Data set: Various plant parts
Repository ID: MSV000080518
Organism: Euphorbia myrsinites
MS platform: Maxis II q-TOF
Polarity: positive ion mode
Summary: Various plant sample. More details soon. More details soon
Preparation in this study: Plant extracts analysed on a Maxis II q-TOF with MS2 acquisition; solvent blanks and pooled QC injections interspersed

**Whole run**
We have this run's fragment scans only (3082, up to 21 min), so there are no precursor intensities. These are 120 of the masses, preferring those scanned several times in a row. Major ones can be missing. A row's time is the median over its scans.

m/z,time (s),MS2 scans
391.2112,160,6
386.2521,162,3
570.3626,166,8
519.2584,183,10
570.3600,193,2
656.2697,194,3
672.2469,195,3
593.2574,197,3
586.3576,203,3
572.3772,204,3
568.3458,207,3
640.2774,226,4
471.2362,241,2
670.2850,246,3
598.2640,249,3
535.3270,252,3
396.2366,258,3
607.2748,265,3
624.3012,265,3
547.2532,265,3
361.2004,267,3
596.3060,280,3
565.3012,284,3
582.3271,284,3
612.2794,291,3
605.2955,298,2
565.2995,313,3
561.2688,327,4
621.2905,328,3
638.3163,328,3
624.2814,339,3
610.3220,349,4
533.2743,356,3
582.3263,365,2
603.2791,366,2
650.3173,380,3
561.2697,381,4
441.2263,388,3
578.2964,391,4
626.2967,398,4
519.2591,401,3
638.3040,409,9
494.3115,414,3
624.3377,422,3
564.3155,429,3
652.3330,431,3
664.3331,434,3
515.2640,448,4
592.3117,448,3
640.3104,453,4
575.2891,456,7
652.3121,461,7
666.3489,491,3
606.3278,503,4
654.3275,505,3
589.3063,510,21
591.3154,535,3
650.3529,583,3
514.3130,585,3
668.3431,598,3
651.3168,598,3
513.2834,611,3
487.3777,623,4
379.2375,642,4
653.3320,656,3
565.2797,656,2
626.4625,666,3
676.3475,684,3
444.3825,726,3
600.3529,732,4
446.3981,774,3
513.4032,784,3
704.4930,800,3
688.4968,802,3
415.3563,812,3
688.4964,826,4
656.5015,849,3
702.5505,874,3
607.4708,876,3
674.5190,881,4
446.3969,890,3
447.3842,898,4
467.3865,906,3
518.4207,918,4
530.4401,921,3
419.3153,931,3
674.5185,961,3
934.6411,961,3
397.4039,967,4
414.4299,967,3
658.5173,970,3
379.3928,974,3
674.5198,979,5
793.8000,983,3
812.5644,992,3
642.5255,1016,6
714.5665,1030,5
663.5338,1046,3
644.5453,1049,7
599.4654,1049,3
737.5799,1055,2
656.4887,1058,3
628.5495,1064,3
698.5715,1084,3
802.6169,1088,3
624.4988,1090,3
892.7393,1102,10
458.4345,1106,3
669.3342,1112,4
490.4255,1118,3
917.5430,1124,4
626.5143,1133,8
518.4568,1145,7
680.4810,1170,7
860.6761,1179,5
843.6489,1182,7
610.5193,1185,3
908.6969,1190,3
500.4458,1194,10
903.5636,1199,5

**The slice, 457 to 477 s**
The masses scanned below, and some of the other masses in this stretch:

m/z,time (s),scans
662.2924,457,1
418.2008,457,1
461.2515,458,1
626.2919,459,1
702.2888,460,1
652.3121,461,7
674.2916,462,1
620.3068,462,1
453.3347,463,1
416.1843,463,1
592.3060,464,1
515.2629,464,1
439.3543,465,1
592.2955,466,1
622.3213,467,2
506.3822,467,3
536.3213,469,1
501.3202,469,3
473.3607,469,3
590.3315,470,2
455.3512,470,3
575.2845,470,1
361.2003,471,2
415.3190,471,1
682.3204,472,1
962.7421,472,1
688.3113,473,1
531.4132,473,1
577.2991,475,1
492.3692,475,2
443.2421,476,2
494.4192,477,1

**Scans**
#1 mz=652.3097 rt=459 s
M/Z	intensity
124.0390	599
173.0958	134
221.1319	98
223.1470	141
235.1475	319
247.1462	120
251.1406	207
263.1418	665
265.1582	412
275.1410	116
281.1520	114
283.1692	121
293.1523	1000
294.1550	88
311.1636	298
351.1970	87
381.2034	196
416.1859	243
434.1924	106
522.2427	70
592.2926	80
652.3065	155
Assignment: Tentatively C=C(C)C1C=CC(OC(=O)c2cccnc2)C23COC(C)(C(=O)C4(OC(C)=O)CC(C)C(OC(=O)CCC)C4C2OC(=O)CCC)C13 or a related isomer (C36H45NO10, [M+H]+). Estimated probability 0.51. Class: Carboxylic acids and derivatives.
Peak formulas, by exact mass: 124.0390 C6H6NO2+; 173.0958 C12H13O+; 221.1319 C17H17+; 223.1470 C17H19+; 235.1475 C18H19+; 247.1462 C19H19+; 251.1406 C18H19O+; 263.1418 C19H19O+; 265.1582 C19H21O+; 275.1410 C20H19O+; 281.1520 C19H21O2+; 283.1692 C19H23O2+; 293.1523 C20H21O2+; 311.1636 C20H23O3+; 381.2034 C24H29O4+; 416.1859 C26H26NO4+; 434.1924 C26H28NO5+; 652.3065 C36H46NO10+ precursor
Candidates for C36H45NO10 [M+H]+, with the chance of each: C=C(C)C1C=CC(OC(=O)c2cccnc2)C23COC(C)(C(=O)C4(OC(C)=O)CC(C)C(OC(=O)CCC)C4C2OC(=O)CCC)C13, p=14%; none of these, p=86%

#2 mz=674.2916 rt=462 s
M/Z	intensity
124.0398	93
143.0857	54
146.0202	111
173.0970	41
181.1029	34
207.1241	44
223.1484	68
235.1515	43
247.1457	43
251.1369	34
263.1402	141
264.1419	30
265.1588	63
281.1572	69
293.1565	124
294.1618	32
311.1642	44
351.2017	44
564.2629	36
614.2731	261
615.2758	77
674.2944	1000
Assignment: Appears at about the same time as scan 1, and together they fit one molecule, C36H45NO10, as [M+H]+ there and [M+Na]+ here. Without that clue: Low-mass fragments fit 143.0857 C11H11+.

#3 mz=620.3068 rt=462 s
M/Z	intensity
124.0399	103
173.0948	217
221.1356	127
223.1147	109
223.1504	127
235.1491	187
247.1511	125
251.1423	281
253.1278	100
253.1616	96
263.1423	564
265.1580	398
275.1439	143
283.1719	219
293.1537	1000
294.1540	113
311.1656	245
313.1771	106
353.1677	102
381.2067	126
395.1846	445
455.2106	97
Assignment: The ion is C32H46NO11+. Estimated probability 1.00.
Peak formulas, by exact mass: 173.0948 C12H13O+; 251.1423 C18H19O+; 253.1278 C10H21O7+; 263.1423 C19H19O+; 265.1580 C19H21O+; 293.1537 C20H21O2+; 294.1540 C12H24NO7+; 311.1656 C23H21N+•; 313.1771 C20H25O3+; 395.1846 C24H27O5+

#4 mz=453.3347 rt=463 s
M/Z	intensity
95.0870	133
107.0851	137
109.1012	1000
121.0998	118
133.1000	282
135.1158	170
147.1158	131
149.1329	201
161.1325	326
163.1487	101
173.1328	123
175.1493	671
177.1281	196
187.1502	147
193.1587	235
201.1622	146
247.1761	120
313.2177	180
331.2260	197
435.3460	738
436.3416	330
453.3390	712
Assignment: Low-mass fragments fit 147.1158 C11H15+, 135.1158 C10H15+, 109.1012 C8H13+, 107.0851 C8H11+.

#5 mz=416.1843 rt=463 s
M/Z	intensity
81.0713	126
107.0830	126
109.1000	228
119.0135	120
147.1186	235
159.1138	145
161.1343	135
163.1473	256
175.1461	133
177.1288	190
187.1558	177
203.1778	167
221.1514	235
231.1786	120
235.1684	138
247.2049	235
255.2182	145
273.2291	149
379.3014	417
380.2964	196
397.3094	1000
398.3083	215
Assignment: Low-mass fragments fit 163.1473 C12H19+, 109.1000 C8H13+.

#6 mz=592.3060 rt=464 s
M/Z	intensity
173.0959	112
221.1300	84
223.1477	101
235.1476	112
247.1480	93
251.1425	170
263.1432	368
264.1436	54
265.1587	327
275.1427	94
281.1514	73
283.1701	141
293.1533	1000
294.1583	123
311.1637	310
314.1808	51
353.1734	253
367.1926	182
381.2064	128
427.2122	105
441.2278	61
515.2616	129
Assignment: C31H46NO10+; most likely C31H42O10 as [M+NH4]+. No structure assigned. Estimated probability 0.98.
Peak formulas, by exact mass: 173.0959 C12H13O+; 223.1477 C17H19+; 235.1476 C18H19+; 247.1480 C19H19+; 251.1425 C18H19O+; 263.1432 C19H19O+; 265.1587 C19H21O+; 275.1427 C20H19O+; 281.1514 C19H21O2+; 293.1533 C20H21O2+; 311.1637 C20H23O3+; 314.1808 C12H28NO8+; 353.1734 C22H25O4+; 367.1926 C16H31O9+; 381.2064 C24H29O4+; 427.2122 C28H29NO3+•; 515.2616 C29H39O8+

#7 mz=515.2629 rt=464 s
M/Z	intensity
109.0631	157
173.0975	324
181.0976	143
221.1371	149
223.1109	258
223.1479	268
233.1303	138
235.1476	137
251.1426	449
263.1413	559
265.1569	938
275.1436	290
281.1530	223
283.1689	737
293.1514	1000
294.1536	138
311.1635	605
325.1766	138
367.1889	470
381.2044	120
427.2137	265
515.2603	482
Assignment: The ion is C29H39O8+. Estimated probability 0.97.
Peak formulas, by exact mass: 223.1109 C16H15O+; 223.1479 C17H19+; 233.1303 C18H17+; 235.1476 C18H19+; 251.1426 C18H19O+; 263.1413 C19H19O+; 265.1569 C19H21O+; 281.1530 C19H21O2+; 283.1689 C19H23O2+; 293.1514 C20H21O2+; 311.1635 C20H23O3+; 325.1766 C21H25O3+; 367.1889 C23H27O4+; 381.2044 C24H29O4+; 515.2603 C29H39O8+ precursor

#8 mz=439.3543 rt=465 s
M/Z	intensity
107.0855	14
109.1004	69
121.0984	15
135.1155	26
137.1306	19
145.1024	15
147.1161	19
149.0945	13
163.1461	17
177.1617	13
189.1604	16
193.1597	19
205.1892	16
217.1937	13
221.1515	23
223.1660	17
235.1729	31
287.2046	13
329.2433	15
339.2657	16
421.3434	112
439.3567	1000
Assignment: Best ion formula, uncertain: C30H47O2+. Estimated probability 0.59.
Peak formulas, by exact mass: 107.0855 C8H11+; 109.1004 C8H13+; 135.1155 C10H15+; 147.1161 C11H15+; 149.0945 C10H13O+; 217.1937 C16H25+; 221.1515 C14H21O2+; 339.2657 C24H35O+; 421.3434 C30H45O+; 439.3567 C30H47O2+ precursor

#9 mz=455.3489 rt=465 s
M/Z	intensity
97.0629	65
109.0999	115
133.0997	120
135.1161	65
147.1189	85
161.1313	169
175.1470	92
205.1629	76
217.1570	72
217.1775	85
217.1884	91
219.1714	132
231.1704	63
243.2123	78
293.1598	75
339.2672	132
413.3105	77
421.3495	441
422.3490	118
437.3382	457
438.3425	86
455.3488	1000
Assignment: Best ion formula, uncertain: C30H47O3+.

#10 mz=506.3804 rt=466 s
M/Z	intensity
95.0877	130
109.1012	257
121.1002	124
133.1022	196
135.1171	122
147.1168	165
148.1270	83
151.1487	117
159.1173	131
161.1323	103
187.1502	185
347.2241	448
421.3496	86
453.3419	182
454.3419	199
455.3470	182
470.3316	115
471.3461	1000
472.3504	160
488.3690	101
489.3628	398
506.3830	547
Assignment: Best ion formula, uncertain: C30H52NO5+. This scan alone may not settle the call. Estimated probability 0.73.
Peak formulas, by exact mass: 109.1012 C8H13+; 135.1171 C10H15+; 147.1168 C11H15+; 453.3419 C26H47NO5+•; 454.3419 C30H46O3+•; 471.3461 C30H47O4+; 488.3690 C30H50NO4+; 506.3830 C30H52NO5+ precursor

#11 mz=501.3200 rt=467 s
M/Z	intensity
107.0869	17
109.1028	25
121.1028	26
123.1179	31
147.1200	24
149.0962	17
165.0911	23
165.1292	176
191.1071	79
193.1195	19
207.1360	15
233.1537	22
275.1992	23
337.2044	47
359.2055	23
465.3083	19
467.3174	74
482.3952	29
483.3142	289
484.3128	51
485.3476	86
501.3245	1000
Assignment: Low-mass fragments fit 165.0911 C10H13O2+, 149.0962 C10H13O+.

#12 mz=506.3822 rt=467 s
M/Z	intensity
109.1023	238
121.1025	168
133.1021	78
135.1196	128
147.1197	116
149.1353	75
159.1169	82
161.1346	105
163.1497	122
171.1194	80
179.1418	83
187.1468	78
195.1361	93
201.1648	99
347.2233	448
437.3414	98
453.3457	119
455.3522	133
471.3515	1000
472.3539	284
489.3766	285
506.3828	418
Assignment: Best ion formula, uncertain: C30H52NO5+. This scan alone may not settle the call.

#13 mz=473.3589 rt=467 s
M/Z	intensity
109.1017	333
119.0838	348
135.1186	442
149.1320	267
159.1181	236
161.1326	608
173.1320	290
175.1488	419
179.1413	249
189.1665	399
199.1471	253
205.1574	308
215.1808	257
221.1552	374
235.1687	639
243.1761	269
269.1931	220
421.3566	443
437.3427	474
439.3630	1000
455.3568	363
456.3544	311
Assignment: Low-mass fragments fit 173.1320 C13H17+.

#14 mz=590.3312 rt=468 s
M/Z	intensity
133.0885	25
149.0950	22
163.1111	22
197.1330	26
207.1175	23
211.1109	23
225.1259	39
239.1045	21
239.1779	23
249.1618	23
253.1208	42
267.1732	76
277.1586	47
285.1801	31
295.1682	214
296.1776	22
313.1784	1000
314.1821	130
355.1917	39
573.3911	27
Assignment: C32H48NO9+; most likely C32H44O9 as [M+NH4]+. No structure assigned. Estimated probability 0.97.
Peak formulas, by exact mass: 253.1208 C17H17O2+; 267.1732 C19H23O+; 277.1586 C20H21O+; 295.1682 C20H23O2+; 313.1784 C20H25O3+

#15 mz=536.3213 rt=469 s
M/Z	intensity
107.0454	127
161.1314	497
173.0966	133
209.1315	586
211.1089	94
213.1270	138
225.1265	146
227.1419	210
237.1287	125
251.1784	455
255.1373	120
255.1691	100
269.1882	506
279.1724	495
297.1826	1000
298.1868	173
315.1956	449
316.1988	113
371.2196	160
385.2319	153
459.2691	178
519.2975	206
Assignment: Best ion formula, uncertain: C29H46NO8+. Estimated probability 0.67. Class: Prenol lipids.
Peak formulas, by exact mass: 209.1315 C16H17+; 213.1270 C15H17O+; 225.1265 C16H17O+; 227.1419 C16H19O+; 251.1784 C19H23+; 255.1373 C17H19O2+; 269.1882 C19H25O+; 279.1724 C20H23O+; 297.1826 C20H25O2+; 315.1956 C20H27O3+; 371.2196 C23H31O4+
Candidates for C29H42O8 [M+NH4]+, with the chance of each: CC(=O)OC1C2C(OC(=O)CC(C)C)C(C)CC2(OC(C)=O)C(=O)C(C)=CC2C(CCC13CO3)C2(C)C, p=20%; caseamemebrol A, C=CC(C)=CCC1(C)C(C)CC(O)C23C(=CC(OC(=O)C(C)CC)CC12)C(OC(C)=O)OC3OC(C)=O, p=11%; C=CC(=C)CCC1(C)C(C)CC(O)C23C(=CC(OC(=O)CC(C)C)CC12)C(OC(C)=O)OC3OC(C)=O, p=4%; Caseargrewins l, C=CC(C)=CCC1(C)C(C)CC(O)C23C(=CC(OC(=O)CC(C)C)CC12)C(OC(C)=O)OC3OC(C)=O, p=3%; none of these, p=62%

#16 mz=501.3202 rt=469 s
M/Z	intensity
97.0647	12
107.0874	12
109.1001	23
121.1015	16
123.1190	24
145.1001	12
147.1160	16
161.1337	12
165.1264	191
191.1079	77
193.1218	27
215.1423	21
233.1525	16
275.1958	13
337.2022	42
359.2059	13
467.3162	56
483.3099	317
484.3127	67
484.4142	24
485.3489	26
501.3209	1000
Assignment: Best ion formula, uncertain: C30H45O6+. Estimated probability 0.75.
Peak formulas, by exact mass: 109.1001 C8H13+; 147.1160 C11H15+; 165.1264 C11H17O+; 193.1218 C12H17O2+; 215.1423 C15H19O+; 233.1525 C15H21O2+; 483.3099 C30H43O5+; 501.3209 C30H45O6+ precursor

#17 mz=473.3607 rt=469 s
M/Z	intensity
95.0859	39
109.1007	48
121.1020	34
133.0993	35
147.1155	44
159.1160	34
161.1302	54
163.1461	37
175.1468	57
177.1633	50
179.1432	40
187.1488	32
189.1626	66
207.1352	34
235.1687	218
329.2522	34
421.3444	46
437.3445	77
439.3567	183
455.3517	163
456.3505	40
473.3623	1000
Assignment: The ion is C30H49O4+. Estimated probability 1.00. Class: Prenol lipids.
Peak formulas, by exact mass: 95.0859 C7H11+; 109.1007 C8H13+; 147.1155 C11H15+; 159.1160 C12H15+; 175.1468 C13H19+; 177.1633 C13H21+; 179.1432 C12H19O+; 189.1626 C14H21+; 235.1687 C15H23O2+; 455.3517 C30H47O3+; 473.3623 C30H49O4+ precursor

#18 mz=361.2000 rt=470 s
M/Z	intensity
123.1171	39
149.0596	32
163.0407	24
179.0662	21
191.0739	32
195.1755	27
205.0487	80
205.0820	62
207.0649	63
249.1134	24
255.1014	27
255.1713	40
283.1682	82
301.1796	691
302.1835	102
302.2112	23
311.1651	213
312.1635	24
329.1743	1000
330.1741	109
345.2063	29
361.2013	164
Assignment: C21H29O5+; most likely C21H28O5 as [M+H]+. No structure assigned. Estimated probability 0.85.
Peak formulas, by exact mass: 205.0487 C11H9O4+; 207.0649 C11H11O4+; 283.1682 C19H23O2+; 301.1796 C19H25O3+; 329.1743 C20H25O4+; 361.2013 C21H29O5+ precursor

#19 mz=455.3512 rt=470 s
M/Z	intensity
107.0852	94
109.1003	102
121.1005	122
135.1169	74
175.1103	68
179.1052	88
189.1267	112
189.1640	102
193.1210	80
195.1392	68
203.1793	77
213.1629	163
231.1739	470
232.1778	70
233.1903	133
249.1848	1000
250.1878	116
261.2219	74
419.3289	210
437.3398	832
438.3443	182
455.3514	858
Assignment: The ion is C30H47O3+. Estimated probability 1.00. Class: Prenol lipids.
Peak formulas, by exact mass: 107.0852 C8H11+; 109.1003 C8H13+; 135.1169 C10H15+; 175.1103 C12H15O+; 179.1052 C11H15O2+; 189.1267 C13H17O+; 189.1640 C14H21+; 193.1210 C12H17O2+; 203.1793 C15H23+; 213.1629 C16H21+; 231.1739 C16H23O+; 233.1903 C16H25O+; 249.1848 C16H25O2+; 419.3289 C30H43O+; 437.3398 C30H45O2+; 455.3514 C30H47O3+ precursor

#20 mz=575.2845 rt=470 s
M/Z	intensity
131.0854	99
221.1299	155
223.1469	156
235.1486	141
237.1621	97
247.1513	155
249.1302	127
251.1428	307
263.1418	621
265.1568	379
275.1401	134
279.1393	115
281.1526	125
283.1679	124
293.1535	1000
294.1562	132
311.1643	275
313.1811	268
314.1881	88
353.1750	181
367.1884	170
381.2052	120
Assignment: Best ion formula, uncertain: C31H43O10+. Another ion of the same compound would help confirm this. Estimated probability 0.64.
Peak formulas, by exact mass: 131.0854 C10H11+; 223.1469 C17H19+; 237.1621 C18H21+; 251.1428 C18H19O+; 263.1418 C19H19O+; 265.1568 C19H21O+; 275.1401 C20H19O+; 281.1526 C19H21O2+; 283.1679 C19H23O2+; 293.1535 C20H21O2+; 311.1643 C20H23O3+; 353.1750 C22H25O4+; 367.1884 C23H27O4+; 381.2052 C24H29O4+

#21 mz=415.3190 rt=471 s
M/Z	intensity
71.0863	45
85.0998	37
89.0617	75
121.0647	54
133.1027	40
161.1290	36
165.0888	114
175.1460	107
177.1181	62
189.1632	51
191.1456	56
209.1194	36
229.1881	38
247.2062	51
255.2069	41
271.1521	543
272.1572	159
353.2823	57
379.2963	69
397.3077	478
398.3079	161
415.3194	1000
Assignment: Best ion formula, uncertain: C27H43O3+.

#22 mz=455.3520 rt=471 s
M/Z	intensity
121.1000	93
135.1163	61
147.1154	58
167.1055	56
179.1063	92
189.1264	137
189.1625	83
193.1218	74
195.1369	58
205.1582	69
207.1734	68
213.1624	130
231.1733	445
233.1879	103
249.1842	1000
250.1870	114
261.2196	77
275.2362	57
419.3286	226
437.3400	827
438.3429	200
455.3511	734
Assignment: The ion is C30H47O3+. Estimated probability 1.00.
Peak formulas, by exact mass: 135.1163 C10H15+; 147.1154 C11H15+; 167.1055 C10H15O2+; 179.1063 C11H15O2+; 189.1264 C13H17O+; 189.1625 C14H21+; 193.1218 C12H17O2+; 195.1369 C12H19O2+; 205.1582 C14H21O+; 207.1734 C14H23O+; 213.1624 C16H21+; 231.1733 C16H23O+; 233.1879 C16H25O+; 249.1842 C16H25O2+; 261.2196 C18H29O+; 275.2362 C19H31O+; 419.3286 C30H43O+; 437.3400 C30H45O2+; 455.3511 C30H47O3+ precursor

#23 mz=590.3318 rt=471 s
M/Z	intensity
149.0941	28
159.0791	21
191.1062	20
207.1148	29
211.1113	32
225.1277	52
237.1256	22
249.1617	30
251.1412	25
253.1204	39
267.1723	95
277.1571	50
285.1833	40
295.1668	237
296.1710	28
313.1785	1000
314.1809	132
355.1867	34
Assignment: C32H48NO9+; most likely C32H44O9 as [M+NH4]+. No structure assigned. Estimated probability 0.97.
Peak formulas, by exact mass: 225.1277 C16H17O+; 267.1723 C19H23O+; 277.1571 C20H21O+; 295.1668 C20H23O2+; 313.1785 C20H25O3+

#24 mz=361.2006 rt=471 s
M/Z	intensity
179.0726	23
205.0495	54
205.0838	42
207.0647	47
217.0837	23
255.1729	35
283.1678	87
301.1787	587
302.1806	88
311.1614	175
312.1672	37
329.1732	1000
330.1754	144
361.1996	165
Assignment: C21H29O5+; most likely C21H28O5 as [M+H]+. No structure assigned. Estimated probability 0.87.
Peak formulas, by exact mass: 205.0495 C11H9O4+; 205.0838 C12H13O3+; 207.0647 C11H11O4+; 283.1678 C19H23O2+; 301.1787 C19H25O3+; 311.1614 C20H23O3+; 329.1732 C20H25O4+; 361.1996 C21H29O5+ precursor

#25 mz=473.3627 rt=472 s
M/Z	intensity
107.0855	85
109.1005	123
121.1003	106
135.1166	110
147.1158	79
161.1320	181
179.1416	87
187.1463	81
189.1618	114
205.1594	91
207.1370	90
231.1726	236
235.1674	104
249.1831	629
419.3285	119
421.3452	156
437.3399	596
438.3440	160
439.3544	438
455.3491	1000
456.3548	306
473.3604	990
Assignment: Best ion formula, uncertain: C30H49O4+. Another ion of the same compound would help confirm this. Estimated probability 0.76.
Peak formulas, by exact mass: 107.0855 C8H11+; 109.1005 C8H13+; 135.1166 C10H15+; 147.1158 C11H15+; 179.1416 C12H19O+; 187.1463 C14H19+; 189.1618 C14H21+; 207.1370 C13H19O2+; 231.1726 C16H23O+; 235.1674 C15H23O2+; 249.1831 C16H25O2+; 419.3285 C30H43O+; 437.3399 C30H45O2+; 455.3491 C30H47O3+; 473.3604 C30H49O4+ precursor

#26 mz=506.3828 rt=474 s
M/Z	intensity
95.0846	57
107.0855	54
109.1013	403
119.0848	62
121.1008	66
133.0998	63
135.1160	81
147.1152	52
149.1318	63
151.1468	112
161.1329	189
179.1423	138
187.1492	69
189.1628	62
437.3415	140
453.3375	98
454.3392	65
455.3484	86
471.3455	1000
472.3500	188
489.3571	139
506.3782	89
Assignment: The ion is C30H52NO5+. This scan alone may not settle the call. Estimated probability 0.95.
Peak formulas, by exact mass: 95.0846 C7H11+; 107.0855 C8H11+; 109.1013 C8H13+; 119.0848 C9H11+; 135.1160 C10H15+; 147.1152 C11H15+; 151.1468 C11H19+; 179.1423 C12H19O+; 189.1628 C14H21+; 471.3455 C30H47O4+; 489.3571 C30H49O5+; 506.3782 C30H52NO5+ precursor

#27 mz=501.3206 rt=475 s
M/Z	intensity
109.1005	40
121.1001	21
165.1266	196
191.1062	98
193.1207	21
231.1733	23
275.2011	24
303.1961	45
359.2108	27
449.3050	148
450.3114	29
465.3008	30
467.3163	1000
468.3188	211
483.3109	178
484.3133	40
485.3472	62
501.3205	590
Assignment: Best ion formula, uncertain: C30H45O6+.

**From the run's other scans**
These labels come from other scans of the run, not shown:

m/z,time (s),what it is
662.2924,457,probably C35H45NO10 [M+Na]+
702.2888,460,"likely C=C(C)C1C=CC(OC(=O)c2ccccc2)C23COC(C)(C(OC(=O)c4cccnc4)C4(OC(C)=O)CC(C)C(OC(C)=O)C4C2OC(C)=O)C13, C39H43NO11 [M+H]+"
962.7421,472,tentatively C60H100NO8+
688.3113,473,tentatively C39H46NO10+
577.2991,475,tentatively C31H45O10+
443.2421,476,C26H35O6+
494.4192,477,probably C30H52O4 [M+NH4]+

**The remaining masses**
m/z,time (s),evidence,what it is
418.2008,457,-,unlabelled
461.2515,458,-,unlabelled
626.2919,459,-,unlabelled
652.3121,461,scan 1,"tentatively C=C(C)C1C=CC(OC(=O)c2cccnc2)C23COC(C)(C(=O)C4(OC(C)=O)CC(C)C(OC(=O)CCC)C4C2OC(=O)CCC)C13 or an isomer, C36H45NO10 [M+H]+"
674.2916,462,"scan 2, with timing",probably [M+Na]+ of the molecule that gives 652.3121 (C36H45NO10)
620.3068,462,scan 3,C32H46NO11+
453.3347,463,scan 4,unlabelled
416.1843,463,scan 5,unlabelled
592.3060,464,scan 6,probably C31H42O10 [M+NH4]+
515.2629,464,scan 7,C29H39O8+
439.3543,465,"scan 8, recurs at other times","tentatively C30H47O2+ (perhaps background, or a peak's tail)"
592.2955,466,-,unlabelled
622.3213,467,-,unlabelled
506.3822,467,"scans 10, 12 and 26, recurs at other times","tentatively C30H52NO5+ (perhaps background, or a peak's tail)"
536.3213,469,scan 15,tentatively C29H46NO8+
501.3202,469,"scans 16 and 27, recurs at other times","tentatively C30H45O6+ (perhaps background, or a peak's tail)"
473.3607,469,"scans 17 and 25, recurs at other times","C30H49O4+ (perhaps background, or a peak's tail)"
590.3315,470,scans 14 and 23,probably C32H44O9 [M+NH4]+
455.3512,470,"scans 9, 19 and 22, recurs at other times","tentatively C30H47O3+ (perhaps background, or a peak's tail)"
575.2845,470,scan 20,tentatively C31H43O10+
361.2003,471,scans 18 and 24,probably C21H28O5 [M+H]+
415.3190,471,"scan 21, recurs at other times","tentatively C27H43O3+ (perhaps background, or a peak's tail)"
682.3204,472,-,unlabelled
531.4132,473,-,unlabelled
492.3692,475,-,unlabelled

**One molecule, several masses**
- At 461 s, 2 masses probably come from one molecule, tentatively C=C(C)C1C=CC(OC(=O)c2cccnc2)C23COC(C)(C(=O)C4(OC(C)=O)CC(C)C(OC(=O)CCC)C4C2OC(=O)CCC)C13 or an isomer (C36H45NO10): 652.3121 [M+H]+ and 674.2916 [M+Na]+.